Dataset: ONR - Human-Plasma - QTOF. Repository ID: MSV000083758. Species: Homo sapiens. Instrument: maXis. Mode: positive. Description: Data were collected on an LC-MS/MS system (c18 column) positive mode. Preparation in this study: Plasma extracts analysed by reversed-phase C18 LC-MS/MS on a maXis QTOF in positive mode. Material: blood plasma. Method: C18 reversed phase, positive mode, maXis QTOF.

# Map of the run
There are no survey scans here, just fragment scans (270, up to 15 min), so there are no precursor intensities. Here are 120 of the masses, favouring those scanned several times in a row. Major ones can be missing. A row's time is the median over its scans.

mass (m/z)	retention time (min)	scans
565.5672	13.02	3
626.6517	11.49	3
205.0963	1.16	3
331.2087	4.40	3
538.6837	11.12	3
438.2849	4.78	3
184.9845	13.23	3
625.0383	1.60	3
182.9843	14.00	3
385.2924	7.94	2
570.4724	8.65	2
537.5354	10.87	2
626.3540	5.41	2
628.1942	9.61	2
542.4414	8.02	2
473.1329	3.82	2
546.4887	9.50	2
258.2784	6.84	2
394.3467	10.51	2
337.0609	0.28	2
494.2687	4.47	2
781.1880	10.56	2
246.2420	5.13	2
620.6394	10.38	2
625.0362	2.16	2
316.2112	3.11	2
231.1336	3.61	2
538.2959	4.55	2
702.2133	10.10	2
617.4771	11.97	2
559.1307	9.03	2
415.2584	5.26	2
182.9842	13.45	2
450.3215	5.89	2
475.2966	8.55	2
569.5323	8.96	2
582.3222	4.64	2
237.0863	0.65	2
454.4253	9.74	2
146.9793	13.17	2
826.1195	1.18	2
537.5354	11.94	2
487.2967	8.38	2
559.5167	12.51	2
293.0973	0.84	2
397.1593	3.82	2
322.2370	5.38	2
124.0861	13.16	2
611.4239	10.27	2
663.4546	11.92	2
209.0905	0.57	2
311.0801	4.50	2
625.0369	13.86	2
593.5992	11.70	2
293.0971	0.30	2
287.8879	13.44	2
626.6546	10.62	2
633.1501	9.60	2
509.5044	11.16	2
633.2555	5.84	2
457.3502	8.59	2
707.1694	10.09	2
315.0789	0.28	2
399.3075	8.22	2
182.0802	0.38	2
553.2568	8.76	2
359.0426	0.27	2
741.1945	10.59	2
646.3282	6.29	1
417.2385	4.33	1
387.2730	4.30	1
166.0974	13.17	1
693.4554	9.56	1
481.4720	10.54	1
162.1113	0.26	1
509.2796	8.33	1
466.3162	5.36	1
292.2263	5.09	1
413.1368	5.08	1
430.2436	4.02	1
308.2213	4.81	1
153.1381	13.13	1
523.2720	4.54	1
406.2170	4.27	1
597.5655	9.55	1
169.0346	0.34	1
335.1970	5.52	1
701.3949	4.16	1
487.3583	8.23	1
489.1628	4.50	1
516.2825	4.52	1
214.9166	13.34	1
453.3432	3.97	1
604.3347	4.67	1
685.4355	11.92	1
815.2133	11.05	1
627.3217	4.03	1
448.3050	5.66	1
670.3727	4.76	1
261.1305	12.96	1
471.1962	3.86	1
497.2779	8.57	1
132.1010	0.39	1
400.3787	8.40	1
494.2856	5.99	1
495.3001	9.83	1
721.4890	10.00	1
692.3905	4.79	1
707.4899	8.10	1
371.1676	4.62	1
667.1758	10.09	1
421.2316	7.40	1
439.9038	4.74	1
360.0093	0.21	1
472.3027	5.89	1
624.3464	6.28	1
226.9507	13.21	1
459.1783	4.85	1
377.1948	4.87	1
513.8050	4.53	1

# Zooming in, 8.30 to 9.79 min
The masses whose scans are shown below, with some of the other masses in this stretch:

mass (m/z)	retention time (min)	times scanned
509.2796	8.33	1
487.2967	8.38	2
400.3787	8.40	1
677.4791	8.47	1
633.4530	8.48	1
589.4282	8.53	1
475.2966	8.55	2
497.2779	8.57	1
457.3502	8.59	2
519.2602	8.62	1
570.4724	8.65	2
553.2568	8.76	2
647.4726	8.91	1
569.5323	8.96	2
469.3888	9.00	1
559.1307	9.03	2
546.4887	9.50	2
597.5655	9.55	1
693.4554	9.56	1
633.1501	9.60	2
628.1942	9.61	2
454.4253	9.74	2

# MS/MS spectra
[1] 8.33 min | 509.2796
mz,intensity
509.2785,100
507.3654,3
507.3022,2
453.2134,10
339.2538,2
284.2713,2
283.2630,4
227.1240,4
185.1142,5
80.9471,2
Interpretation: Tentative composition C29H43NaO4P+. Another ion of the same compound would help confirm this.

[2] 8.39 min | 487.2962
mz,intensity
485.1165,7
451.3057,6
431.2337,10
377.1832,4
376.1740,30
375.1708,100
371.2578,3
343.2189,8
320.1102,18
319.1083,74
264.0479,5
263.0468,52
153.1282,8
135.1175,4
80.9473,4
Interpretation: [M+H]+ of C29H43O4P; best candidate, uncertain: CC(C)(C)c1cc2c(c(C(C)(C)C)c1)OP(=O)(O)Oc1c(cc(C(C)(C)C)cc1C(C)(C)C)C2. Likely class: Organic phosphoric acids and derivatives.
Structure candidates for C29H43O4P [M+H]+, most likely first:
  CC(C)(C)c1cc2c(c(C(C)(C)C)c1)OP(=O)(O)Oc1c(cc(C(C)(C)C)cc1C(C)(C)C)C2 (58%)
  other (42%)
Peak assignments:
  319.1083 C17H20O4P+ (loss of C12H24)
  375.1708 C21H28O4P+ (loss of C8H16)
  377.1832 C21H30O4P+ (loss of C8H14)
  431.2337 C25H36O4P+ (loss of C4H8)

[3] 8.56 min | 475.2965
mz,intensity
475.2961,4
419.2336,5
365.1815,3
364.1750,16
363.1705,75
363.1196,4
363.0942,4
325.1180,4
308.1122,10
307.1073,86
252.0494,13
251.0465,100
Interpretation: Ion C28H44O4P+, likely [M+H]+ of C28H43O4P; structure open. Likely class: Organic phosphoric acids and derivatives.
Peak assignments:
  307.1073 C16H20O4P+ (loss of C12H24)
  363.1705 C20H28O4P+ (loss of C8H16)
  419.2336 C24H36O4P+ (loss of C4H8)
  475.2961 C28H44O4P+ precursor

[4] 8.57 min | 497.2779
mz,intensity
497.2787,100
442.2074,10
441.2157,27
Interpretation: Appears at about the same time as scan 3, and together they fit one molecule, C28H43O4P, as [M+H]+ there and [M+Na]+ here. Without that clue: Tentative composition C32H37N2O3+. A better scan would help confirm this.
Peak assignments:
  441.2157 C28H29N2O3+ (loss of C4H8)
  497.2787 C32H37N2O3+ precursor

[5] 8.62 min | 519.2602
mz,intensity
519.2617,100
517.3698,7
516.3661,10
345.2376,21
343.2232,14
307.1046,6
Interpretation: Elutes with scan 3, and together they fit one molecule, C28H43O4P, as [M+H]+ there and [M+2Na-H]+ here. From this scan alone: Tentative composition C32H36N2NaO3+. Another ion of the same compound would help confirm this.

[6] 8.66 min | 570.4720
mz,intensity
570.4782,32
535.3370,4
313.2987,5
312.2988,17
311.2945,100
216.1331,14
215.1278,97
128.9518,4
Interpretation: Formula candidates: C33H64NO6+, score 0.61. Assuming C33H64NO6+: fragments: 311.2945 C20H39O2+, 215.1278 C11H19O4+.

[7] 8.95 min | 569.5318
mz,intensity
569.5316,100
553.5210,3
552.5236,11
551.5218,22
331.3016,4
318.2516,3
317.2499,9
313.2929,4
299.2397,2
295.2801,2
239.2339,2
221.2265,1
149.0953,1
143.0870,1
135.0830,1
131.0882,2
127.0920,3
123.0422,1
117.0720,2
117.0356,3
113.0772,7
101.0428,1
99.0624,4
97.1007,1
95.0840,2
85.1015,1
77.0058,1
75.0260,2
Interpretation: Losses from the precursor: H2O to 551.5218. Small ions: 85.1015 C6H13+. Formula candidates: C36H73O2S+, score 0.09.

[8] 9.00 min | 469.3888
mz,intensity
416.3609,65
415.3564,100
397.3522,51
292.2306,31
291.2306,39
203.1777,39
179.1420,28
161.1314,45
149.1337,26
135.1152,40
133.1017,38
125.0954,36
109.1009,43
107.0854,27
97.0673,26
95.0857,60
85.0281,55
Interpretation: Tentative composition C28H53O5+. A better scan would help confirm this.
Structure candidates for C28H52O5 [M+H]+, most likely first:
  CC(CCCC(C)(O)CCCC(C)C(=O)O)CCCC1(C)CCC2CC(O)C(C)C(C)C2O1 (10%)
  other (90%)
Peak assignments:
  85.0281 C4H5O2+
  95.0857 C7H11+
  107.0854 C8H11+
  109.1009 C8H13+
  125.0954 C8H13O+
  135.1152 C10H15+
  161.1314 C12H17+
  179.1420 C12H19O+
  203.1777 C15H23+
  415.3564 C28H47O2+ (loss of 3 H2O)
  416.3609 C28H48O2+•

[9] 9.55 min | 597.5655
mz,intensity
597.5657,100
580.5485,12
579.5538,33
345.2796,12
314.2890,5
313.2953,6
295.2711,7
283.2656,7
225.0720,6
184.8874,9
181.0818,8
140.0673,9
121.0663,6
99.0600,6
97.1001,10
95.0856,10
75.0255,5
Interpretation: Losses from the precursor: H2O to 579.5538. Small ions: 97.1001 C7H13+, 95.0856 C7H11+.

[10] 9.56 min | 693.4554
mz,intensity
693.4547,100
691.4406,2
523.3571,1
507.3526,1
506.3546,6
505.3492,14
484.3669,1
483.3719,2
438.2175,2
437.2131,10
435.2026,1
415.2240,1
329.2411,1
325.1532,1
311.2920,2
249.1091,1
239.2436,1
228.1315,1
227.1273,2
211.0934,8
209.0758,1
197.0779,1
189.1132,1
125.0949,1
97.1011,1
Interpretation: Tentative composition C37H66NaO10+.
Peak assignments:
  97.1011 C7H13+
  125.0949 C8H13O+
  197.0779 C8H14NaO4+
  209.0758 C9H14NaO4+
  211.0934 C9H16NaO4+
  227.1273 C12H19O4+
  311.2920 C20H39O2+
  329.2411 C20H34NaO2+
  437.2131 C21H34NaO8+
  693.4547 C37H66NaO10+ precursor

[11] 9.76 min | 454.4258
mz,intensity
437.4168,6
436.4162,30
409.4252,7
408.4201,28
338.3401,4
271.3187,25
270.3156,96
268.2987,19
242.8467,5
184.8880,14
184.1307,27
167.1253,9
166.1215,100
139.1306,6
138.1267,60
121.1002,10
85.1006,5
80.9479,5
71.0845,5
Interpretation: [M+H]+ of C28H55NO3; a weak lead is 10-(octadecylamino)-10-oxodecanoic acid, CCCCCCCCCCCCCCCCCCNC(=O)CCCCCCCCC(=O)O or something close to it. Likely class: Fatty Acyls.
Peak assignments:
  71.0845 C5H11+
  85.1006 C6H13+
  121.1002 C9H13+
  138.1267 C9H16N+
  166.1215 C10H16NO+
  268.2987 C18H38N+ (loss of C10H18O3)
  270.3156 C18H40N+ (loss of C10H16O3)
  408.4201 C27H54NO+ (loss of CH2O2)

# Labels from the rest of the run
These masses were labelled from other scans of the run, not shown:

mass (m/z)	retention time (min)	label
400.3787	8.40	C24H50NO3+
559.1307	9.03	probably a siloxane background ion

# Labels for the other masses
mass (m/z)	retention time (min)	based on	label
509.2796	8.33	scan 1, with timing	probably [M+Na]+ of the molecule that gives 487.2967 (C29H43O4P), usually a lab contaminant
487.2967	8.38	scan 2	tentatively CC(C)(C)c1cc2c(c(C(C)(C)C)c1)OP(=O)(O)Oc1c(cc(C(C)(C)C)cc1C(C)(C)C)C2, C29H43O4P [M+H]+, usually a lab contaminant
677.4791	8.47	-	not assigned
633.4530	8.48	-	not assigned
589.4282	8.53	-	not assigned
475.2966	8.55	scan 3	probably C28H43O4P [M+H]+
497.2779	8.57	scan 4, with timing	tentatively C32H37N2O3+, though it may just be [M+Na]+ of the molecule that gives 475.2966 (C28H43O4P)
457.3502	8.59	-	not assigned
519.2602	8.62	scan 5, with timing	tentatively C32H36N2NaO3+, though it may just be [M+2Na-H]+ of the molecule that gives 475.2966 (C28H43O4P)
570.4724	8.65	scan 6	not assigned
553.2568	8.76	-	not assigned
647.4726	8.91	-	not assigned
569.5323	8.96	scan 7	not assigned
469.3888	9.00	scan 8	tentatively C28H53O5+
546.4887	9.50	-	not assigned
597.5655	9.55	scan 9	not assigned
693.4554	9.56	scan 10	tentatively C37H66NaO10+
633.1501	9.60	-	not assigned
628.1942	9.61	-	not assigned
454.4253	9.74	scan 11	tentatively 10-(octadecylamino)-10-oxodecanoic acid or an isomer, C28H55NO3 [M+H]+, usually a lab contaminant

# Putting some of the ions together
- At 8.38 min, 2 masses probably come from one molecule, tentatively CC(C)(C)c1cc2c(c(C(C)(C)C)c1)OP(=O)(O)Oc1c(cc(C(C)(C)C)cc1C(C)(C)C)C2 (C29H43O4P), usually a lab contaminant: 487.2967 [M+H]+ and 509.2796 [M+Na]+.